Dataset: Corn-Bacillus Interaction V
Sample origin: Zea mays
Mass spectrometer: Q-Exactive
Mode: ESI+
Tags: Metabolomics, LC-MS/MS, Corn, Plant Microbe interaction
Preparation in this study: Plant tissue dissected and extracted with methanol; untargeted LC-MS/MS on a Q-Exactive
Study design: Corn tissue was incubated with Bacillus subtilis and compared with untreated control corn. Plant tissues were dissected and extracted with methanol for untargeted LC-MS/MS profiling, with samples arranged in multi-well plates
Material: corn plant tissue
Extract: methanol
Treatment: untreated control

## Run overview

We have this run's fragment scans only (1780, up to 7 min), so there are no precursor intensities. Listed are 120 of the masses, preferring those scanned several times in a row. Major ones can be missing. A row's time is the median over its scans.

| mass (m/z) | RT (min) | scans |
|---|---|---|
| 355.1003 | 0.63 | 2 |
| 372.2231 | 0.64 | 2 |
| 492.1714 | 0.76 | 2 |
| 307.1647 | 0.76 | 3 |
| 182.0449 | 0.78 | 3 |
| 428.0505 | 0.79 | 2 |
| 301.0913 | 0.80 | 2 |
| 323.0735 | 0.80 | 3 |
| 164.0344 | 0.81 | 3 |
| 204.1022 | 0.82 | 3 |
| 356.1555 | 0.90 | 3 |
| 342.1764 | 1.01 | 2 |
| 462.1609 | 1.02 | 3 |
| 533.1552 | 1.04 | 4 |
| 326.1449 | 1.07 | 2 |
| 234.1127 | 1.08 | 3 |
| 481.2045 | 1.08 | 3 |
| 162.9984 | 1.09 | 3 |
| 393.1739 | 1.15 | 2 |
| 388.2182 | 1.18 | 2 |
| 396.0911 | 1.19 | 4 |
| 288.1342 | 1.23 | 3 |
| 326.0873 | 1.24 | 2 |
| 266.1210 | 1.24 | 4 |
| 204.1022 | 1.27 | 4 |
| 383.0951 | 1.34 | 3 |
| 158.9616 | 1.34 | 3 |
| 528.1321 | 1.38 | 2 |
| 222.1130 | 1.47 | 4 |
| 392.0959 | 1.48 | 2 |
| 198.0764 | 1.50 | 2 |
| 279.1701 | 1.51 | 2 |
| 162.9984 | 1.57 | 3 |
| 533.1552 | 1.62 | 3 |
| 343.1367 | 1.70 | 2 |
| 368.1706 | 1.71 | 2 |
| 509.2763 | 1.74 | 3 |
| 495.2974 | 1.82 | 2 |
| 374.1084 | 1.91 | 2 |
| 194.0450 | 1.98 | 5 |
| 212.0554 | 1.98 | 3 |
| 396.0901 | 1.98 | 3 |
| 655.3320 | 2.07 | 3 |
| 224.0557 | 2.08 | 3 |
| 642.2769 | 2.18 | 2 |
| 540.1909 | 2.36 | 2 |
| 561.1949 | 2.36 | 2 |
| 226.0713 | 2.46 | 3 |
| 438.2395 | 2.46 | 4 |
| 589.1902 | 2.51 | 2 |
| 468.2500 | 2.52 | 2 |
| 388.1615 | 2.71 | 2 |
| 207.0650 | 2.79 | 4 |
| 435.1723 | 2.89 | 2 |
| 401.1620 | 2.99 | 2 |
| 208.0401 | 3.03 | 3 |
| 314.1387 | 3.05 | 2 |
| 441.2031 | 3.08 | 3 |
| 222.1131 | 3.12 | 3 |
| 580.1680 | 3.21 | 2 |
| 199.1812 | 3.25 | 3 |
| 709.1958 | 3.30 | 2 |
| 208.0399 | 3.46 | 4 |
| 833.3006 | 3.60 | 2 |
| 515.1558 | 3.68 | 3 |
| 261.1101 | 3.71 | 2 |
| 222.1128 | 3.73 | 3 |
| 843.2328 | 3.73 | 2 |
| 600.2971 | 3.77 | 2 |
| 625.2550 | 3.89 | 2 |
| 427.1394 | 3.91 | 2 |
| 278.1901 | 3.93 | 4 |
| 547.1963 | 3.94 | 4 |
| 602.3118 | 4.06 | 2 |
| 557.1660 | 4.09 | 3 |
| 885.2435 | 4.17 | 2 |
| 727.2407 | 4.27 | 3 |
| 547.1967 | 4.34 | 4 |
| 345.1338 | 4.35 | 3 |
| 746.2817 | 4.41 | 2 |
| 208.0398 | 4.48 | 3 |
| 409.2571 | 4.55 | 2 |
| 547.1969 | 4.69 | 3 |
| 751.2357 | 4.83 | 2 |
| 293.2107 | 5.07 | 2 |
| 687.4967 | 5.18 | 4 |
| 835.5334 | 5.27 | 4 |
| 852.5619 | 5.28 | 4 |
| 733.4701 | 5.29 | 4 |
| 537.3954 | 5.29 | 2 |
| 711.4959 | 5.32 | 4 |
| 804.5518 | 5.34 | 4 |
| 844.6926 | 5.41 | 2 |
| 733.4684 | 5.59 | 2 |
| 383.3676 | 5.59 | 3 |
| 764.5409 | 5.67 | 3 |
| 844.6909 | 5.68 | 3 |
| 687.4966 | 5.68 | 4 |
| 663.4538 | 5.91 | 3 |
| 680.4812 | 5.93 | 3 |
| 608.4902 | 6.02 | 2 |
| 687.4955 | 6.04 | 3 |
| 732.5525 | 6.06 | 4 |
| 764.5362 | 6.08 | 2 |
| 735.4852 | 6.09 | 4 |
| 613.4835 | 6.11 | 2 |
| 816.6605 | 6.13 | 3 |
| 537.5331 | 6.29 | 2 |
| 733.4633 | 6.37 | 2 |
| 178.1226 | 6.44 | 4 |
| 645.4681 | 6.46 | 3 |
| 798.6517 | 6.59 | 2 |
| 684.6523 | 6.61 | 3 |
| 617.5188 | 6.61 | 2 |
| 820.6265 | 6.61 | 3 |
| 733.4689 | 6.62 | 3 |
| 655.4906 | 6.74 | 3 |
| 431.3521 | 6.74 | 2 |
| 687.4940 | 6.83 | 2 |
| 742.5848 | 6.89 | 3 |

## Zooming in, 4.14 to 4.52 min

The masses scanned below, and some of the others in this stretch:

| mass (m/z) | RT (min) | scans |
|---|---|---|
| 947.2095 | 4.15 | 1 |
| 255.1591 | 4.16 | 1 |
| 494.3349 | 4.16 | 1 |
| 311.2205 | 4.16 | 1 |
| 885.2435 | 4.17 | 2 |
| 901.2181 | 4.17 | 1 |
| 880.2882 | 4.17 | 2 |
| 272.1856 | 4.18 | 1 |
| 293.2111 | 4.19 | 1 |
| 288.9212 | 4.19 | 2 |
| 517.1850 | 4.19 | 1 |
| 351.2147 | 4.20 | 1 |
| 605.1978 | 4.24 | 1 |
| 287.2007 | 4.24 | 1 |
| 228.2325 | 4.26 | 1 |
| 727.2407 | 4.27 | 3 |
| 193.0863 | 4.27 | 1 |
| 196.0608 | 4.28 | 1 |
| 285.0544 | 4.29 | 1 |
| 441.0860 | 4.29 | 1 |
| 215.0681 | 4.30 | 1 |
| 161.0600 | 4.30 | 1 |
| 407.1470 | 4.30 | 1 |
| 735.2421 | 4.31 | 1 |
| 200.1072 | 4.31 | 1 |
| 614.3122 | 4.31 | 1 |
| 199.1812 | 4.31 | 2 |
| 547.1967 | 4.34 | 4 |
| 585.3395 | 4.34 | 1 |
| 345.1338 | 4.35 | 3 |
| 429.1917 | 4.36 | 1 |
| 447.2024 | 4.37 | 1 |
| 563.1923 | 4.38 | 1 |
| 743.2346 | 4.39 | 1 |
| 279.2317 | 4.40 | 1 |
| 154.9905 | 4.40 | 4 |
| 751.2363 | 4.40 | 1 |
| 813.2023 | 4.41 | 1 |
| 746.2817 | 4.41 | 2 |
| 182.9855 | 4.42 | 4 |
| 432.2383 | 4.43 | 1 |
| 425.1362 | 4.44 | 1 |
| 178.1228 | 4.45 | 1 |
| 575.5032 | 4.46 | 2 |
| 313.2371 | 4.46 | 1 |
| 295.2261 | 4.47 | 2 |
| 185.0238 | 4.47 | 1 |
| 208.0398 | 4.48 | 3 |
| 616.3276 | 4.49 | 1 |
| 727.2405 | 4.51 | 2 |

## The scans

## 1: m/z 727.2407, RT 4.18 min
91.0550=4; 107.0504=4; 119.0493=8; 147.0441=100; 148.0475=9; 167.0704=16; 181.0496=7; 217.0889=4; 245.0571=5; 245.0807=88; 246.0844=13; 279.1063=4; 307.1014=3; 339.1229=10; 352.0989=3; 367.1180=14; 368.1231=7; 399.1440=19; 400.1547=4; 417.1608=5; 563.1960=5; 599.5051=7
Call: C40H39O13+; most likely C40H38O13 as [M+H]+. No structure assigned.
Structure candidates for C40H38O13 [M+H]+, most likely first:
- 0.10 COc1cc(C2OC(c3cc(OC)c(O)c(OC)c3)C(COC(=O)C=Cc3ccc(O)cc3)C2COC(=O)C=Cc2ccc(O)cc2)cc(C=O)c1O
- 0.90 other
Fragment ions:
- m/z 399.1440 C22H23O7+
- m/z 367.1180 C21H19O6+
- m/z 339.1229 C20H19O5+
- m/z 245.0807 C14H13O4+
- m/z 181.0496 C9H9O4+
- m/z 167.0704 C9H11O3+
- m/z 147.0441 C9H7O2+
- m/z 119.0493 C8H7O+

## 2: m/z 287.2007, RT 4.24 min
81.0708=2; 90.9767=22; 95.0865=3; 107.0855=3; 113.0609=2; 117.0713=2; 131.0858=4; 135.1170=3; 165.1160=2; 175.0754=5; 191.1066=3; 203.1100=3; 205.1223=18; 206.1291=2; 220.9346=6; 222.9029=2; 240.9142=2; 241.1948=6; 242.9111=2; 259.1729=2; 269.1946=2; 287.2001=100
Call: Best ion formula, uncertain: C19H27O2+. This spectrum alone may not be enough to confirm it.
Fragment ions:
- m/z 287.2001 C19H27O2+ (precursor)
- m/z 241.1948 C18H25+ loss of CH2O2
- m/z 205.1223 C13H17O2+ loss of C6H10
- m/z 191.1066 C12H15O2+ loss of C7H12
- m/z 175.0754 C11H11O2+ loss of C8H16
- m/z 135.1170 C10H15+ loss of C9H12O2
- m/z 131.0858 C10H11+ loss of C9H16O2
- m/z 107.0855 C8H11+ loss of C11H16O2
- m/z 95.0865 C7H11+ loss of C12H16O2
- m/z 81.0708 C6H9+

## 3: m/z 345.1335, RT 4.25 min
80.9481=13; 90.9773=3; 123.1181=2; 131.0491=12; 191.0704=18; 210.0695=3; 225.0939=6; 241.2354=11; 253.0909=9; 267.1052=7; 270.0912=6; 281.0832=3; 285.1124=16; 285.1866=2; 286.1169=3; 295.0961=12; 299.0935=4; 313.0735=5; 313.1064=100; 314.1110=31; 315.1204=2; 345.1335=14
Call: Losses from the precursor: CH4O to 313.1064, C2H4O2 to 285.1124. No formula scored well. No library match.

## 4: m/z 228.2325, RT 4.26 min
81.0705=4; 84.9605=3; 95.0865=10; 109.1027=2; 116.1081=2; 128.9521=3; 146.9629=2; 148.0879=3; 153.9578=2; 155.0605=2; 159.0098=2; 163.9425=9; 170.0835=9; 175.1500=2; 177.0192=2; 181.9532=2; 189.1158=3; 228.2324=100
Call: Best ion formula, uncertain: C14H30NO+.

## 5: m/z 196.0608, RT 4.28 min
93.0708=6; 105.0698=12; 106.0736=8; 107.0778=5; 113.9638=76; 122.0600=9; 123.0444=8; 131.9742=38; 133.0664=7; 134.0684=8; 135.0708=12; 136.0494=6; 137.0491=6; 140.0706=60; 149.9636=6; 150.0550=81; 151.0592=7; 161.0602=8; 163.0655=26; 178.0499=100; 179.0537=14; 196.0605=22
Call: Best ion formula, uncertain: C9H10NO4+. This spectrum alone may not be enough to confirm it.
Structure candidates for C9H9NO4 [M+H]+, most likely first:
- 0.22 2-Hydroxy-7-methoxy-2H-1,4-benzoxazin-3(4H)-one, COc1ccc2c(c1)OC(O)C(=O)N2
- 0.78 other
Fragment ions:
- m/z 196.0605 C9H10NO4+ (precursor)
- m/z 178.0499 C9H8NO3+ loss of H2O
- m/z 150.0550 C8H8NO2+ loss of CH2O2
- m/z 140.0706 C7H10NO2+ loss of C2O2
- m/z 123.0444 C7H7O2+ loss of C2H3NO2
- m/z 122.0600 C7H8NO+ loss of C2H2O3
- m/z 105.0698 C8H9+ loss of CHNO4
- m/z 93.0708 C7H9+ loss of C2HNO4

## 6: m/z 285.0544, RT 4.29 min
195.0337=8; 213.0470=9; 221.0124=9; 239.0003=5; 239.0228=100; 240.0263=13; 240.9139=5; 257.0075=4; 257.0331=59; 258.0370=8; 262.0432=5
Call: Likely metal adduct ion.

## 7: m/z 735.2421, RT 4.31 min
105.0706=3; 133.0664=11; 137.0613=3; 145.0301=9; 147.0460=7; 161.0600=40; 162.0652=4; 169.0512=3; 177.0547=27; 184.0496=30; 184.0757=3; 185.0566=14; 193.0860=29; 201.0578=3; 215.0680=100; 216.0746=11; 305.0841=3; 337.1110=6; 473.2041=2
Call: Best ion formula, uncertain: C40H40NaO12+.
Fragment ions:
- m/z 337.1110 C11H22NaO10+
- m/z 215.0680 C11H12NaO3+
- m/z 193.0860 C11H13O3+
- m/z 185.0566 C10H10NaO2+
- m/z 184.0496 C10H9NaO2+•
- m/z 177.0547 C10H9O3+
- m/z 161.0600 C10H9O2+

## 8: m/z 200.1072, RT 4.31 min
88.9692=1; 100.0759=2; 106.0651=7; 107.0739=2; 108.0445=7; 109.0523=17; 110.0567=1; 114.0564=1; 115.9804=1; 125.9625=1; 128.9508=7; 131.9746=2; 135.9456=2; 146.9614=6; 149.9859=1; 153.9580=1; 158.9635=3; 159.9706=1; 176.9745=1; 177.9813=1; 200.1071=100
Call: C13H14NO+; most likely C13H13NO as [M+H]+. No structure assigned. A better scan would help confirm this.
Fragment ions:
- m/z 200.1071 C13H14NO+ (precursor)
- m/z 109.0523 C6H7NO+•
- m/z 108.0445 C6H6NO+ loss of C7H8
- m/z 107.0739 C7H9N+•
- m/z 106.0651 C7H8N+ loss of C6H6O
- m/z 100.0759 C5H10NO+ loss of C8H4

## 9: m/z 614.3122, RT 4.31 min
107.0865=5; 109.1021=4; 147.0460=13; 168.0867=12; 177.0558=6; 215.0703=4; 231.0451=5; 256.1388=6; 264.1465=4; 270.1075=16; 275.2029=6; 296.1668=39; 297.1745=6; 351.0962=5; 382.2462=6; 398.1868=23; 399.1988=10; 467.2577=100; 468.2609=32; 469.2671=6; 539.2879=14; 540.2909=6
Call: C29H48N3O9S+; most likely C29H47N3O9S as [M+H]+. No structure assigned. Class: Carboxylic acids and derivatives. Another ion of the same compound would help confirm this.
Fragment ions:
- m/z 467.2577 C24H39N2O5S+ loss of C5H9NO4
- m/z 399.1988 C18H29N3O7+•
- m/z 398.1868 C19H30N2O5S+•
- m/z 297.1745 C13H29O5S+
- m/z 296.1668 C16H26NO2S+
- m/z 256.1388 C9H22NO7+
- m/z 168.0867 C5H14NO5+
- m/z 107.0865 C8H11+

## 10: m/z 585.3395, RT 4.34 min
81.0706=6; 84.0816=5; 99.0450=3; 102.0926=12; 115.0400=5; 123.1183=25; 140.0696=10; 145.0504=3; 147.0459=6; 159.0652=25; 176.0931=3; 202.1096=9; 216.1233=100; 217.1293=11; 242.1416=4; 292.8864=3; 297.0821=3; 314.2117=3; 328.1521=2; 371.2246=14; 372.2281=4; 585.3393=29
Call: Best ion formula, uncertain: C29H49N2O10+.
Fragment ions:
- m/z 585.3393 C29H49N2O10+ (precursor)
- m/z 216.1233 C10H18NO4+
- m/z 159.0652 C7H11O4+
- m/z 115.0400 C5H7O3+
- m/z 84.0816 C5H10N+
- m/z 81.0706 C6H9+

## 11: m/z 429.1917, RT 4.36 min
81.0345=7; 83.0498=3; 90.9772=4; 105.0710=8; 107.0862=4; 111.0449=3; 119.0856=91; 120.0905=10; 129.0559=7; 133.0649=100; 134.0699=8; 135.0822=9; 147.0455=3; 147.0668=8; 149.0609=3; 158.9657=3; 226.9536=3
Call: Best ion formula, uncertain: C24H29O7+. Another ion of the same compound would help confirm this.
Fragment ions:
- m/z 133.0649 C9H9O+
- m/z 119.0856 C9H11+
- m/z 81.0345 C5H5O+

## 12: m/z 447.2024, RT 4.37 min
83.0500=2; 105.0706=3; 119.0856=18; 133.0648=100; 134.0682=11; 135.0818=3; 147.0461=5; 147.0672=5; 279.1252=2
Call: C24H31O8+; most likely C24H30O8 as [M+H]+. No structure assigned. Class: Benzene and substituted derivatives.
Fragment ions:
- m/z 133.0648 C9H9O+
- m/z 119.0856 C9H11+

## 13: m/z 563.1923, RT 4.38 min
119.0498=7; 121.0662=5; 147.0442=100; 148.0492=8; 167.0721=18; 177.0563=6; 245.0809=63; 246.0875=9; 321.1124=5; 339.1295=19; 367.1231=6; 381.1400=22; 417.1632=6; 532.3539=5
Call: Ion formula C31H31O10+; adduct and structure open.
Structure candidates for C31H30O10 [M+H]+, most likely first:
- 0.08 COC(=O)C=Cc1cc(OC)c2c(c1)C(COC(=O)C=Cc1ccc(O)cc1)C(c1cc(OC)c(O)c(OC)c1)O2 (in silico)
- 0.06 COc1cc(C=C(C=O)C(=Cc2cc(OC)c(O)c(OC)c2)COC(=O)C=Cc2ccc(O)cc2)cc(OC)c1O (in silico)
- 0.86 other
Fragment ions:
- m/z 321.1124 C20H17O4+
- m/z 245.0809 C14H13O4+
- m/z 147.0442 C9H7O2+
- m/z 119.0498 C8H7O+

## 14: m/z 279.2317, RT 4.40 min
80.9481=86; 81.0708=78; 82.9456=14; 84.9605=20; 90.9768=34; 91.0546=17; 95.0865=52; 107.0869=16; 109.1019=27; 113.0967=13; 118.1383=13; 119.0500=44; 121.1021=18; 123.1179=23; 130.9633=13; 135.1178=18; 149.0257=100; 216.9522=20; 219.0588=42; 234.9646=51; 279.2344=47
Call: Ion formula C18H31O2+; adduct and structure open. A better scan would help confirm this.

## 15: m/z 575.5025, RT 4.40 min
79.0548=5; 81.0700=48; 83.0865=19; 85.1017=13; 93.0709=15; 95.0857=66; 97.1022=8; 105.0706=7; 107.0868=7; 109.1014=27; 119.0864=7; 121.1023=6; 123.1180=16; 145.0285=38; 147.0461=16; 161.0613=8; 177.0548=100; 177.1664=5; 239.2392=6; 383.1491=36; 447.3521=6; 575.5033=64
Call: Best ion formula, uncertain: C37H67O4+. This spectrum alone may not be enough to confirm it.
Fragment ions:
- m/z 575.5033 C37H67O4+ (precursor)
- m/z 177.0548 C10H9O3+
- m/z 145.0285 C9H5O2+
- m/z 119.0864 C9H11+
- m/z 109.1014 C8H13+
- m/z 105.0706 C8H9+
- m/z 97.1022 C7H13+
- m/z 95.0857 C7H11+
- m/z 93.0709 C7H9+
- m/z 85.1017 C6H13+
- m/z 83.0865 C6H11+
- m/z 81.0700 C6H9+
- m/z 79.0548 C6H7+

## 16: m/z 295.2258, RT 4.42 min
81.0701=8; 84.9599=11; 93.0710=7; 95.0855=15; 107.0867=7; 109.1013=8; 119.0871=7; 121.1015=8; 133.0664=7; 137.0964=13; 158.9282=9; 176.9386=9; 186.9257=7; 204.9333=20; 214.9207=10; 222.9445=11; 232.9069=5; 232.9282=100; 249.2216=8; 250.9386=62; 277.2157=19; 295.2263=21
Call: Best ion formula, uncertain: C18H31O3+. Some main peaks are unassigned, so the spectrum may be mixed.

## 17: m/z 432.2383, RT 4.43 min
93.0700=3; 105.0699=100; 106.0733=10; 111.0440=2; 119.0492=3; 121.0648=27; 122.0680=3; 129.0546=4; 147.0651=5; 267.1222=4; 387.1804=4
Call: C24H34NO6+; most likely C24H30O6 as [M+NH4]+. No structure assigned.
Fragment ions:
- m/z 387.1804 C22H27O6+ loss of C2H7N
- m/z 147.0651 C6H11O4+
- m/z 121.0648 C8H9O+
- m/z 105.0699 C8H9+

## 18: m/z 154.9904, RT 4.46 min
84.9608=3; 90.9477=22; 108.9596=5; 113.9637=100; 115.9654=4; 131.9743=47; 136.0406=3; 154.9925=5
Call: Likely inorganic or metal-containing ion.

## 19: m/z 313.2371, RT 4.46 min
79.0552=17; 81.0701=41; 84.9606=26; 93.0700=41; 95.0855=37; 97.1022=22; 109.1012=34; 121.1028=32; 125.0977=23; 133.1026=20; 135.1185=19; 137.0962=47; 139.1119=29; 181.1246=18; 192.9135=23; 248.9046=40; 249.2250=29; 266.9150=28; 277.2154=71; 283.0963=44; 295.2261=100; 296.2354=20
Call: C18H33O4+; most likely C18H32O4 as [M+H]+. No structure assigned.
Fragment ions:
- m/z 295.2261 C18H31O3+ loss of H2O
- m/z 277.2154 C18H29O2+ loss of 2 H2O
- m/z 139.1119 C9H15O+ loss of C9H18O3
- m/z 137.0962 C9H13O+ loss of C9H20O3
- m/z 109.1012 C8H13+
- m/z 97.1022 C7H13+
- m/z 95.0855 C7H11+
- m/z 93.0700 C7H9+
- m/z 81.0701 C6H9+
- m/z 79.0552 C6H7+

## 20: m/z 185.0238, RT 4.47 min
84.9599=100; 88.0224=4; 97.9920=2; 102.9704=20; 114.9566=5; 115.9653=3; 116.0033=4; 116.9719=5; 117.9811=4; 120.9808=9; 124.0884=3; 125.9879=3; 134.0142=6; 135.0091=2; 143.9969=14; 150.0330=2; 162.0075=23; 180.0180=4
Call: Probably not a sample metabolite as such: calcium adduct ion, CaC5H9N2O3+.

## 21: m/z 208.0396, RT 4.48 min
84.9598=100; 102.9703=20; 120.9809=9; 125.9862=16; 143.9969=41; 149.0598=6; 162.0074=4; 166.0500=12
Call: Probably not a sample metabolite as such: calcium adduct ion, CaC7H10N3O2+.

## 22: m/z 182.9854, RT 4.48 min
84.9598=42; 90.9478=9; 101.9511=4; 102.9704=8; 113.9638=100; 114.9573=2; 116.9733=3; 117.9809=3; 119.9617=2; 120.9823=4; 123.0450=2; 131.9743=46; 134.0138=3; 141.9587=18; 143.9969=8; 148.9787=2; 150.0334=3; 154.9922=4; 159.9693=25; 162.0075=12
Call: Likely inorganic or metal-containing ion.

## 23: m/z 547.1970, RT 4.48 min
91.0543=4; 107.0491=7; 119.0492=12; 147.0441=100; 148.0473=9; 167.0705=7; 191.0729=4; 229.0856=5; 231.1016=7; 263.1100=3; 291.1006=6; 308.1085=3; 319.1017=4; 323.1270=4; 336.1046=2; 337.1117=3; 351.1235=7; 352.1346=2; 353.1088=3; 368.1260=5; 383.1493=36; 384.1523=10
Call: C31H31O9+; most likely C31H30O9 as [M+H]+. No structure assigned.
Fragment ions:
- m/z 383.1493 C22H23O6+ loss of C9H8O3
- m/z 351.1235 C21H19O5+ loss of C10H12O4
- m/z 291.1006 C19H15O3+
- m/z 231.1016 C14H15O3+
- m/z 229.0856 C14H13O3+
- m/z 167.0705 C9H11O3+
- m/z 147.0441 C9H7O2+
- m/z 119.0492 C8H7O+
- m/z 107.0491 C7H7O+
- m/z 91.0543 C7H7+

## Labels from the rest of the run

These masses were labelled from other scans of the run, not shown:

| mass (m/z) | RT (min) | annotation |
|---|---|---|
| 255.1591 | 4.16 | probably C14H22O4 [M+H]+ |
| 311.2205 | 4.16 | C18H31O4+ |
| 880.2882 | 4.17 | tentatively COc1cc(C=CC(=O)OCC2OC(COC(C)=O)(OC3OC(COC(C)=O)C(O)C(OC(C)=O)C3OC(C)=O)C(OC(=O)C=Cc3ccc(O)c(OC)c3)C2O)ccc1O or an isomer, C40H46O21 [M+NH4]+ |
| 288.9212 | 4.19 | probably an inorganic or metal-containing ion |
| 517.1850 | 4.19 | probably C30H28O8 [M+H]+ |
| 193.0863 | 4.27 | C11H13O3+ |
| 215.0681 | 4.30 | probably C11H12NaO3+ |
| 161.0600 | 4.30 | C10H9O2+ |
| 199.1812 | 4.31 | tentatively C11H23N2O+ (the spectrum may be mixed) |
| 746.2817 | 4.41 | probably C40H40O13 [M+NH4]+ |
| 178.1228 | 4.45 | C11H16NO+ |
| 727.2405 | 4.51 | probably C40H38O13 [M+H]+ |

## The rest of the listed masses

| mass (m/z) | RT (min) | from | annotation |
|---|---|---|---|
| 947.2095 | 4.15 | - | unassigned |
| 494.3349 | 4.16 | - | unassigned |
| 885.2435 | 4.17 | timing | probably [M+Na]+ of the molecule that gives 880.2882 (C40H46O21) |
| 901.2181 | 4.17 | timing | probably [M+K]+ of the molecule that gives 880.2882 (C40H46O21) |
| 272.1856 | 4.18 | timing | probably [M+NH4]+ of the molecule that gives 255.1591 (C14H22O4) |
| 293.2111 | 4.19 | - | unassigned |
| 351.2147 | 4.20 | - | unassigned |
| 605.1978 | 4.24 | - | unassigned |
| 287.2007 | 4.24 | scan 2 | tentatively C19H27O2+ |
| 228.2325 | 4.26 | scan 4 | tentatively C14H30NO+ |
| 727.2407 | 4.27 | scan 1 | probably C40H38O13 [M+H]+ |
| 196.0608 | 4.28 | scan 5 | tentatively C9H10NO4+ |
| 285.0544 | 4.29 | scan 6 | probably a metal adduct ion |
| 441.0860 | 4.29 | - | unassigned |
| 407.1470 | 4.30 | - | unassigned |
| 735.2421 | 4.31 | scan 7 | tentatively C40H40NaO12+ |
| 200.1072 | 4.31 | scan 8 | probably C13H13NO [M+H]+ |
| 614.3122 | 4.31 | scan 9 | probably C29H47N3O9S [M+H]+ |
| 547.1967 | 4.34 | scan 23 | probably C31H30O9 [M+H]+ |
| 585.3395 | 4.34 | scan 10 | tentatively C29H49N2O10+ |
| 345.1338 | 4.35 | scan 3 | unassigned |
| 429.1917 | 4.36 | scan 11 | tentatively C24H29O7+ |
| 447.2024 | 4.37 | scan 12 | probably C24H30O8 [M+H]+ |
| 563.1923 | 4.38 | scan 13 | C31H31O10+ |
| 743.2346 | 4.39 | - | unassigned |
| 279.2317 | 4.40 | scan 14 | probably C18H31O2+ |
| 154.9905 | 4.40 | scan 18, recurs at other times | probably an inorganic or metal-containing ion (perhaps background, or a peak's tail) |
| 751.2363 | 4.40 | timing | probably [M+Na]+ of the molecule that gives 746.2817 (C40H40O13) |
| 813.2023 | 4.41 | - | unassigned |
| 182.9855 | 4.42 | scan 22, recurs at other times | probably an inorganic or metal-containing ion (perhaps background, or a peak's tail) |
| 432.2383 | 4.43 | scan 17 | probably C24H30O6 [M+NH4]+ |
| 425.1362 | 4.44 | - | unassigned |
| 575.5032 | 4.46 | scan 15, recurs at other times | tentatively C37H67O4+ (perhaps background, or a peak's tail) |
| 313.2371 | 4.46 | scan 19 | probably C18H32O4 [M+H]+ |
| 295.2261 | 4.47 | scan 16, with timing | probably [M+H-H2O]+ of the molecule that gives 313.2371 (C18H32O4) |
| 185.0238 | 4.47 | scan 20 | probably a calcium adduct ion |
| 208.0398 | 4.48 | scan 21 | probably a calcium adduct ion |
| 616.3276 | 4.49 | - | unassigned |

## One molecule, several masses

- At 4.16 min, 2 masses probably come from one molecule, C14H22O4: 255.1591 [M+H]+ and 272.1856 [M+NH4]+.
- At 4.17 min, 3 masses probably come from one molecule, tentatively COc1cc(C=CC(=O)OCC2OC(COC(C)=O)(OC3OC(COC(C)=O)C(O)C(OC(C)=O)C3OC(C)=O)C(OC(=O)C=Cc3ccc(O)c(OC)c3)C2O)ccc1O or an isomer (C40H46O21): 880.2882 [M+NH4]+, 885.2435 [M+Na]+ and 901.2181 [M+K]+.
- At 4.41 min, 2 masses probably come from one molecule, C40H40O13: 746.2817 [M+NH4]+ and 751.2363 [M+Na]+.
- At 4.46 min, 2 masses probably come from one molecule, C18H32O4: 313.2371 [M+H]+ and 295.2261 [M+H-H2O]+.